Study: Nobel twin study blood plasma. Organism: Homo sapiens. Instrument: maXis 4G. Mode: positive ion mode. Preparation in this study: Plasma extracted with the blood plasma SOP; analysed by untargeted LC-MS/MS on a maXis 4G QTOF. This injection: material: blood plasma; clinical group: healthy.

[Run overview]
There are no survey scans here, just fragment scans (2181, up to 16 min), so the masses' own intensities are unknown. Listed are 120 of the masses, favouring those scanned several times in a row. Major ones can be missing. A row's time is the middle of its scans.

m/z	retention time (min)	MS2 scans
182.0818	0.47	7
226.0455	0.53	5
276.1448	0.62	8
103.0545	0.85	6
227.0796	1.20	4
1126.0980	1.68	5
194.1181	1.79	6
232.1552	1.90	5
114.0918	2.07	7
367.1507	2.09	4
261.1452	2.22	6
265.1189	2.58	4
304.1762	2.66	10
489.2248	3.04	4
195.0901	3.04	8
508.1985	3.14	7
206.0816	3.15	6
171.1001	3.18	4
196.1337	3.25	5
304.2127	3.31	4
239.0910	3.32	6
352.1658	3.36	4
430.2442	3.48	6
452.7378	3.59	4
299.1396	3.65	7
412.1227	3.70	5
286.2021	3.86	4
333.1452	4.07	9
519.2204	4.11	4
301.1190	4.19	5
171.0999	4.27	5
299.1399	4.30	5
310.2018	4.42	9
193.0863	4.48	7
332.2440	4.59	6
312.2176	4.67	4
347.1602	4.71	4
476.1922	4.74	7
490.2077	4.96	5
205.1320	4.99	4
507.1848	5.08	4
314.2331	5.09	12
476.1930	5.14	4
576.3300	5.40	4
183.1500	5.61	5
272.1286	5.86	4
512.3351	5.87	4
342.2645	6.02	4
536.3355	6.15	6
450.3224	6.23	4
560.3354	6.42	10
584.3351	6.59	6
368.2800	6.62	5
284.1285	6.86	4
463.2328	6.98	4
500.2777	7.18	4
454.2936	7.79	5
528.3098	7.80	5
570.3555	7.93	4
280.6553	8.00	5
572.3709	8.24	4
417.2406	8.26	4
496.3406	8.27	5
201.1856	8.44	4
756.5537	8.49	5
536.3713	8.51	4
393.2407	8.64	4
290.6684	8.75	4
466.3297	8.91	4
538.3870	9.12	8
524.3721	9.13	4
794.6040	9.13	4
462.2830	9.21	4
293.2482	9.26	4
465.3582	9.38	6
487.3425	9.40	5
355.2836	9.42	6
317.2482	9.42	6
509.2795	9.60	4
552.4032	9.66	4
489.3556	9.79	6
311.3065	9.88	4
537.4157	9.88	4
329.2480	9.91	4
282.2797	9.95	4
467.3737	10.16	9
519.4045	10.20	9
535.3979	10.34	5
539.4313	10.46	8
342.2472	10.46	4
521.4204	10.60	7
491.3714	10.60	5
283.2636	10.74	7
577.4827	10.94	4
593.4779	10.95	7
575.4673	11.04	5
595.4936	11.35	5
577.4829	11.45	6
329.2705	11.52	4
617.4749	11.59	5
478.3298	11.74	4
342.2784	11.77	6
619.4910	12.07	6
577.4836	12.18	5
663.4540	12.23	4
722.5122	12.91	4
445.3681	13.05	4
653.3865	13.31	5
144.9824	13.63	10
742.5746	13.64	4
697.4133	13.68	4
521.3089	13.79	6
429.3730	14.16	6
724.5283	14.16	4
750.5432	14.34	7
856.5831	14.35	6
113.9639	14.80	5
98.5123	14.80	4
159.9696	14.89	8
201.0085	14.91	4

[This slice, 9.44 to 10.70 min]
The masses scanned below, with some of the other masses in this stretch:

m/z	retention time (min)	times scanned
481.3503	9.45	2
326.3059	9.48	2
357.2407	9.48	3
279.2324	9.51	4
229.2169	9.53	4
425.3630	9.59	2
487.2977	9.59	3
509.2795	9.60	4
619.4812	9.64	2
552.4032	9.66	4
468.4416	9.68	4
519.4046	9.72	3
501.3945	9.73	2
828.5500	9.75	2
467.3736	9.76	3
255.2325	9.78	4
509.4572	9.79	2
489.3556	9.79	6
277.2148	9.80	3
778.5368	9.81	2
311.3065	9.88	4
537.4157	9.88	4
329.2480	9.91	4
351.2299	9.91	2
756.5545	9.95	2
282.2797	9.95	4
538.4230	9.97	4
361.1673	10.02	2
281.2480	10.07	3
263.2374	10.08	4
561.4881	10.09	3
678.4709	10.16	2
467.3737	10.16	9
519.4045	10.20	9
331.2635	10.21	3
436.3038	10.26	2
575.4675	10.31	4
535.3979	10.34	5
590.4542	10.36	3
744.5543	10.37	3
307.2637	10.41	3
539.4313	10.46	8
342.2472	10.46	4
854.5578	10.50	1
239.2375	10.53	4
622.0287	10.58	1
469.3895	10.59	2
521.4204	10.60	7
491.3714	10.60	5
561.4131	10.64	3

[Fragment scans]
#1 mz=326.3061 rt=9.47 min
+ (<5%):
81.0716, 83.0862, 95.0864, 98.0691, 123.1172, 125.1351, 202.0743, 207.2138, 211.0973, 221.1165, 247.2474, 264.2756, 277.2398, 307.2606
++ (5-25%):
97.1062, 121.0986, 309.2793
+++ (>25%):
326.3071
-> Ion C20H40NO2+, likely [M+H]+ of C20H39NO2; structure open.

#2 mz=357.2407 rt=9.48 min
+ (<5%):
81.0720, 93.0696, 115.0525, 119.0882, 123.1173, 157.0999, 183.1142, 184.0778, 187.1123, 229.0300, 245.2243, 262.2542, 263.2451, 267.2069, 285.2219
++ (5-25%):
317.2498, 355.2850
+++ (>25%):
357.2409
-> Best ion formula, uncertain: C21H34NaO3+.

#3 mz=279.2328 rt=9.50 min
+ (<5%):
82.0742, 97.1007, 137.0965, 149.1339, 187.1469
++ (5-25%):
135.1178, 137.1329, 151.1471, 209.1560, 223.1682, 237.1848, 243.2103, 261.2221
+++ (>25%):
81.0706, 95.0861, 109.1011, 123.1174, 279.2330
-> Probably FA 18:3, C18H30O2, as [M+H]+. Confidence 0.81.
Peaks: 279.2330: C18H31O2+ (precursor); 261.2221: C18H29O+ loss of H2O; 243.2103: C18H27+ loss of 2 H2O; 237.1848: C15H25O2+ loss of C3H6; 137.1329: C10H17+; 137.0965: C9H13O+; 135.1178: C10H15+; 123.1174: C9H15+; 109.1011: C8H13+; 97.1007: C7H13+; 95.0861: C7H11+; 81.0706: C6H9+

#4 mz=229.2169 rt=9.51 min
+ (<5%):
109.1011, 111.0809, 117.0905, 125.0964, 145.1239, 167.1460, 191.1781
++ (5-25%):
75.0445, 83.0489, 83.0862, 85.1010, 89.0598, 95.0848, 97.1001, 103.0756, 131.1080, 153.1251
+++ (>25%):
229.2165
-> Ion C14H29O2+, likely [M+H]+ of C14H28O2; structure open. Confidence 0.96. Class: Fatty Acyls.
Peaks: 229.2165: C14H29O2+ (precursor); 125.0964: C8H13O+; 117.0905: C6H13O2+; 111.0809: C7H11O+; 109.1011: C8H13+; 103.0756: C5H11O2+; 95.0848: C7H11+; 85.1010: C6H13+; 83.0862: C6H11+; 83.0489: C5H7O+; 75.0445: C3H7O2+

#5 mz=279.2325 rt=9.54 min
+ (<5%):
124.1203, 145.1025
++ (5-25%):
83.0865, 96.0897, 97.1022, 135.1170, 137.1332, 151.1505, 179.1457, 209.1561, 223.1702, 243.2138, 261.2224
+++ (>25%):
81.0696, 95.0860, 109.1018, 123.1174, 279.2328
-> Probably FA 18:3, C18H30O2, as [M+H]+. Confidence 0.82.
Peaks: 279.2328: C18H31O2+ (precursor); 261.2224: C18H29O+ loss of H2O; 223.1702: C14H23O2+ loss of C4H8; 145.1025: C11H13+; 137.1332: C10H17+; 135.1170: C10H15+; 123.1174: C9H15+; 109.1018: C8H13+; 97.1022: C7H13+; 95.0860: C7H11+; 83.0865: C6H11+; 81.0696: C6H9+

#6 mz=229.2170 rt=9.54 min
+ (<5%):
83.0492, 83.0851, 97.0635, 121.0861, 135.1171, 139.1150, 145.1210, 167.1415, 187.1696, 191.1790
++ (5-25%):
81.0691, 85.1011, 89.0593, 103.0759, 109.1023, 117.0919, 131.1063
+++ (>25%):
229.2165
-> Ion C14H29O2+, likely [M+H]+ of C14H28O2; structure open. Confidence 0.97. Class: Fatty Acyls.
Peaks: 229.2165: C14H29O2+ (precursor); 187.1696: C11H23O2+ loss of C3H6; 131.1063: C7H15O2+ loss of C7H14; 117.0919: C6H13O2+; 109.1023: C8H13+; 103.0759: C5H11O2+; 85.1011: C6H13+; 83.0851: C6H11+; 83.0492: C5H7O+

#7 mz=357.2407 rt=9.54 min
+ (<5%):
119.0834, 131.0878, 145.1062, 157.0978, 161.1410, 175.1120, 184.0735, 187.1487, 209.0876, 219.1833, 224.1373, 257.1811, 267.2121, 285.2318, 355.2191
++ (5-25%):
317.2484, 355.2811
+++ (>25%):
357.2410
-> By mass alone: 157.0978 C7H13N2O2+. No confident formula. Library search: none.

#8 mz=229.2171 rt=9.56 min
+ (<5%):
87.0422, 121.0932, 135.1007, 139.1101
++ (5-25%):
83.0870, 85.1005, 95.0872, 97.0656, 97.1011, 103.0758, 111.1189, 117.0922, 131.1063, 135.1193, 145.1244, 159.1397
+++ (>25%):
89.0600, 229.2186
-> By mass alone: 103.0758 C5H11O2+, 97.1011 C7H13+, 89.0600 C4H9O2+. Often a marker: 89.0600 (polyethylene glycol unit); isomers are possible. No confident formula. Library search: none.

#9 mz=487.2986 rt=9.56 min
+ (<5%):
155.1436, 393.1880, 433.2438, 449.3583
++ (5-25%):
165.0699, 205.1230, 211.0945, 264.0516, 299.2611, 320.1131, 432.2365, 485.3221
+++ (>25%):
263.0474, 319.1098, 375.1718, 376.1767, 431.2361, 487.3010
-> [M+H]+ of C29H43O4P; best candidate, uncertain: CC(C)(C)c1cc2c(c(C(C)(C)C)c1)OP(=O)(O)Oc1c(cc(C(C)(C)C)cc1C(C)(C)C)C2. Confidence 0.55. Class: Organic phosphoric acids and derivatives.
Ranked candidates for C29H43O4P [M+H]+: CC(C)(C)c1cc2c(c(C(C)(C)C)c1)OP(=O)(O)Oc1c(cc(C(C)(C)C)cc1C(C)(C)C)C2 55%; COP1(=O)Oc2c(cc(C(C)(C)C)cc2C(C)(C)C)-c2cc(C(C)(C)C)cc(C(C)(C)C)c2O1 3%; CC(C)(C)c1cc(C(C)(C)C)c2cc1Cc1cc(c(C(C)(C)C)cc1C(C)(C)C)OP(=O)(O)O2 3%; none of these 39%
Peaks: 487.3010: C29H44O4P+ (precursor); 431.2361: C25H36O4P+ loss of C4H8; 375.1718: C21H28O4P+; 319.1098: C17H20O4P+; 263.0474: C13H12O4P+; 165.0699: C13H9+

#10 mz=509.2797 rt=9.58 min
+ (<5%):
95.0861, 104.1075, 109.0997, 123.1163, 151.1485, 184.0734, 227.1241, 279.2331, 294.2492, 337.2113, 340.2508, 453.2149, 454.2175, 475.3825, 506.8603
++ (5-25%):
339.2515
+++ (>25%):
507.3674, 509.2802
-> Elutes with scan 9, and together they fit one molecule, C29H43O4P, as [M+H]+ there and [M+Na]+ here. The ion is then C29H43NaO4P+.

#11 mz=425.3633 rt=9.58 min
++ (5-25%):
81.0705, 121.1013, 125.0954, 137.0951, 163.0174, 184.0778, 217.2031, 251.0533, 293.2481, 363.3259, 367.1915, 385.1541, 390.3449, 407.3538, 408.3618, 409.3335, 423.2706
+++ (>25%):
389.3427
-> Ion C26H49O4+, likely [M+H]+ of C26H48O4; structure open. Confidence 0.75. Class: Fatty Acyls.
Peaks: 409.3335: C25H45O4+ loss of CH4; 407.3538: C26H47O3+ loss of H2O; 389.3427: C26H45O2+ loss of 2 H2O; 363.3259: C24H43O2+ loss of C2H6O2; 293.2481: C19H33O2+; 125.0954: C8H13O+; 121.1013: C9H13+; 81.0705: C6H9+

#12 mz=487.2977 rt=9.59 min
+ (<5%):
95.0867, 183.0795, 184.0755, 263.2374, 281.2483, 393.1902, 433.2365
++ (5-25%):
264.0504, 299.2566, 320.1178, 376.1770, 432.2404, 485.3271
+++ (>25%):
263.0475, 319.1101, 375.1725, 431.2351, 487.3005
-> [M+H]+ of C29H43O4P; best candidate, uncertain: CC(C)(C)c1cc2c(c(C(C)(C)C)c1)OP(=O)(O)Oc1c(cc(C(C)(C)C)cc1C(C)(C)C)C2. Confidence 0.55. Class: Organic phosphoric acids and derivatives.
Ranked candidates for C29H43O4P [M+H]+: CC(C)(C)c1cc2c(c(C(C)(C)C)c1)OP(=O)(O)Oc1c(cc(C(C)(C)C)cc1C(C)(C)C)C2 55%; COP1(=O)Oc2c(cc(C(C)(C)C)cc2C(C)(C)C)-c2cc(C(C)(C)C)cc(C(C)(C)C)c2O1 3%; CC(C)(C)c1cc(C(C)(C)C)c2cc1Cc1cc(c(C(C)(C)C)cc1C(C)(C)C)OP(=O)(O)O2 3%; none of these 39%
Peaks: 487.3005: C29H44O4P+ (precursor); 431.2351: C25H36O4P+ loss of C4H8; 375.1725: C21H28O4P+; 319.1101: C17H20O4P+; 263.0475: C13H12O4P+

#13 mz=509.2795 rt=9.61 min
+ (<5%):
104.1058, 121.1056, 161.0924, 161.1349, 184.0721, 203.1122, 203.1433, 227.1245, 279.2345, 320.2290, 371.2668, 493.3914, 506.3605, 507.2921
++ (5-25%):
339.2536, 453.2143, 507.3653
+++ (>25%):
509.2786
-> Appears at about the same time as scan 9, and the two masses fit one molecule, C29H43O4P, as [M+H]+ there and [M+Na]+ here. That would make the ion C29H43NaO4P+.

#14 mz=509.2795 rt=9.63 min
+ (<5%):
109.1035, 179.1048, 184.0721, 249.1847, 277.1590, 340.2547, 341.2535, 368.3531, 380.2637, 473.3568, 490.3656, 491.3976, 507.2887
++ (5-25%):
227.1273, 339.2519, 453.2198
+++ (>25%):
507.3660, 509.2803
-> Comes out with scan 9, and together they fit one molecule, C29H43O4P, as [M+H]+ there and [M+Na]+ here. The ion is then C29H43NaO4P+.

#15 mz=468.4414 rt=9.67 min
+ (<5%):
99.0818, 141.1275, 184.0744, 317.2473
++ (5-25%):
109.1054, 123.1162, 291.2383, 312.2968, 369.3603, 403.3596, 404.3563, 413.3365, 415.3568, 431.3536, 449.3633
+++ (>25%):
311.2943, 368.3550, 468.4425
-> Best ion formula, uncertain: C29H58NO3+.

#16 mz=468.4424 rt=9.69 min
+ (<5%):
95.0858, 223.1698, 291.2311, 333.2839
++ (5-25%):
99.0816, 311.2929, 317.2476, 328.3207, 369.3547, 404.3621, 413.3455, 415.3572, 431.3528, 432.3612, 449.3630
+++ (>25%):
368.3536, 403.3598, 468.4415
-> Composition C29H58NO3+; not identified further. A better scan would help confirm this.

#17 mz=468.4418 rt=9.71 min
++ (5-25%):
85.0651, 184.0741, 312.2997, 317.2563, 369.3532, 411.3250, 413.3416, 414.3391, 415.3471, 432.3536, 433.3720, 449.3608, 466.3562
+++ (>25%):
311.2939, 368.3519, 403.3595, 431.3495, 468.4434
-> Composition C29H58NO3+; not identified further.

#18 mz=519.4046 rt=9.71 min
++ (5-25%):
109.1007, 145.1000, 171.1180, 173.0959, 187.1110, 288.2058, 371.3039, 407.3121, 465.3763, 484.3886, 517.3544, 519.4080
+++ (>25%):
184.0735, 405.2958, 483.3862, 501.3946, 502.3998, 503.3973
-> Precursor loses H2O to 501.3946. By mass alone: 171.1180 C13H15+, 109.1007 C8H13+. No confident formula. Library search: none.

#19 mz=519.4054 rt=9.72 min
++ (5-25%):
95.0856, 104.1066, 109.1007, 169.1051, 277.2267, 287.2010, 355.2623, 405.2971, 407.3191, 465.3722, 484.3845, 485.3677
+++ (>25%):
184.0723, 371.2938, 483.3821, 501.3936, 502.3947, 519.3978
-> Composition C32H55O5+; not identified further.

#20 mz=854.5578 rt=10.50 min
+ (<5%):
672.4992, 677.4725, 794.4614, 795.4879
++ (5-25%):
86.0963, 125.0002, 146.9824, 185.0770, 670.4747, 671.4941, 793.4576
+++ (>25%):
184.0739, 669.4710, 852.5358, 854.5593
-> Best ion formula, uncertain: C46H81NO11P+. A better scan would help confirm this. Confidence 0.70.
Peaks: 854.5593: C46H81NO11P+ (precursor); 184.0739: C5H15NO4P+; 125.0002: C2H6O4P+; 86.0963: C5H12N+

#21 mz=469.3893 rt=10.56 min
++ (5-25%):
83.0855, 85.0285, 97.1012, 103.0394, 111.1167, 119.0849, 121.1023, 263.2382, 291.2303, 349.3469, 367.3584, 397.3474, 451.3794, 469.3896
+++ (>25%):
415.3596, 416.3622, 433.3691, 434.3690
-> Best ion formula, uncertain: C28H53O5+. Confidence 0.74.
Peaks: 469.3896: C28H53O5+ (precursor); 451.3794: C28H51O4+ loss of H2O; 433.3691: C28H49O3+ loss of 2 H2O; 415.3596: C28H47O2+ loss of 3 H2O; 397.3474: C28H45O+; 367.3584: C24H47O2+; 349.3469: C24H45O+; 263.2382: C18H31O+; 121.1023: C9H13+; 119.0849: C9H11+; 111.1167: C8H15+; 103.0394: C4H7O3+; 97.1012: C7H13+; 85.0285: C4H5O2+; 83.0855: C6H11+

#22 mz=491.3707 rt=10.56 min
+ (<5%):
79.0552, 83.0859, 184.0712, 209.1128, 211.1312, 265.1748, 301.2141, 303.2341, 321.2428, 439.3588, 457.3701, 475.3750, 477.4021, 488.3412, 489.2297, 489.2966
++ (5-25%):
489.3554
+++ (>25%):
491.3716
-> Ion C28H52NaO5+, likely [M+Na]+ of C28H52O5; structure open.

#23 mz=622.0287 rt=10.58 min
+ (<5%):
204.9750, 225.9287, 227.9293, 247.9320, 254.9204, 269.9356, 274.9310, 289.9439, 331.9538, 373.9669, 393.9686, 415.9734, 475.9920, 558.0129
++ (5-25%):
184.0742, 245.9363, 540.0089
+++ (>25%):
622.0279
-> Precursor loses CH2O2 + H2O to 558.0129. No confident formula. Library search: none.

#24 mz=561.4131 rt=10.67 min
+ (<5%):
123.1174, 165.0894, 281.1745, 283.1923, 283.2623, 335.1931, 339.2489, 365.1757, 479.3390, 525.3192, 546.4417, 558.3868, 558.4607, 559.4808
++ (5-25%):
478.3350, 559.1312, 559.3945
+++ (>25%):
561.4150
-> By mass alone: 123.1174 C9H15+. No confident formula. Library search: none.

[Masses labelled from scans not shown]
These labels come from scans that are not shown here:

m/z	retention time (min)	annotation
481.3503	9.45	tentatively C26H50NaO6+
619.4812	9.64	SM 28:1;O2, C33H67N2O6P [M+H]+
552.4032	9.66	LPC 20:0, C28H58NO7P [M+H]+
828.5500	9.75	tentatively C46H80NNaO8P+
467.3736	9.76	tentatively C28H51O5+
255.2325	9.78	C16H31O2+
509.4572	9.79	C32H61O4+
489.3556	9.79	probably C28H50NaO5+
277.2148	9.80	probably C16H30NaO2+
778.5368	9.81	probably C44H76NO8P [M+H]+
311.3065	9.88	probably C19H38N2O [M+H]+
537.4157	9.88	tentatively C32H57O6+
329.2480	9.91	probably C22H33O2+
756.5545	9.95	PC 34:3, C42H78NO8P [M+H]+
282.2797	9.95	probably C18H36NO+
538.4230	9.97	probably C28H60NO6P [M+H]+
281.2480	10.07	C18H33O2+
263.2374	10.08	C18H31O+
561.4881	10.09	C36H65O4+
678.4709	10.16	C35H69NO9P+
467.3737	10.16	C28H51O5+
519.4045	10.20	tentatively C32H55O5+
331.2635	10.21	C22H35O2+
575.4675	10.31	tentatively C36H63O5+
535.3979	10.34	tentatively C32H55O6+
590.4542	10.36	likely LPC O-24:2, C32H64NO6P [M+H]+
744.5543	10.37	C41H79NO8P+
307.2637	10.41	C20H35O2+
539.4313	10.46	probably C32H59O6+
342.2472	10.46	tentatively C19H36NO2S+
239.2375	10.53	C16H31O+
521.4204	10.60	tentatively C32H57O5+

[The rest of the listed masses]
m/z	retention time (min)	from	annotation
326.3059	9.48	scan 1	probably C20H39NO2 [M+H]+
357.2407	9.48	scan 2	tentatively C21H34NaO3+
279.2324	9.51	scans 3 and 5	likely FA 18:3, C18H30O2 [M+H]+
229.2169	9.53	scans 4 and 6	probably C14H28O2 [M+H]+
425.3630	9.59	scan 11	probably C26H48O4 [M+H]+
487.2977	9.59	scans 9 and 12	tentatively CC(C)(C)c1cc2c(c(C(C)(C)C)c1)OP(=O)(O)Oc1c(cc(C(C)(C)C)cc1C(C)(C)C)C2, C29H43O4P [M+H]+, usually a lab contaminant
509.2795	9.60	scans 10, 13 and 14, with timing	probably [M+Na]+ of the molecule that gives 487.2977 (C29H43O4P), usually a lab contaminant
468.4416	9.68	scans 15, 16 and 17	tentatively C29H58NO3+
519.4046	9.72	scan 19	probably C32H55O5+
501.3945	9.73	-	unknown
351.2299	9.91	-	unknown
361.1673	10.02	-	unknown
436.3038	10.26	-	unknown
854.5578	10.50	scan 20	tentatively C46H81NO11P+
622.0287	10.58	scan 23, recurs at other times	unknown (perhaps background, or a peak's tail)
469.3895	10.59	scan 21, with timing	probably [M+H]+ of the molecule that gives 491.3714 (C28H52O5)
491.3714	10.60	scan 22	probably C28H52O5 [M+Na]+
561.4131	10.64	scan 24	unknown

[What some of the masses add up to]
- At 9.59 min, 2 masses probably come from one molecule, tentatively CC(C)(C)c1cc2c(c(C(C)(C)C)c1)OP(=O)(O)Oc1c(cc(C(C)(C)C)cc1C(C)(C)C)C2 (C29H43O4P), usually a lab contaminant: 487.2977 [M+H]+ and 509.2795 [M+Na]+.
- At 10.60 min, 2 masses probably come from one molecule, C28H52O5: 491.3714 [M+Na]+ and 469.3895 [M+H]+.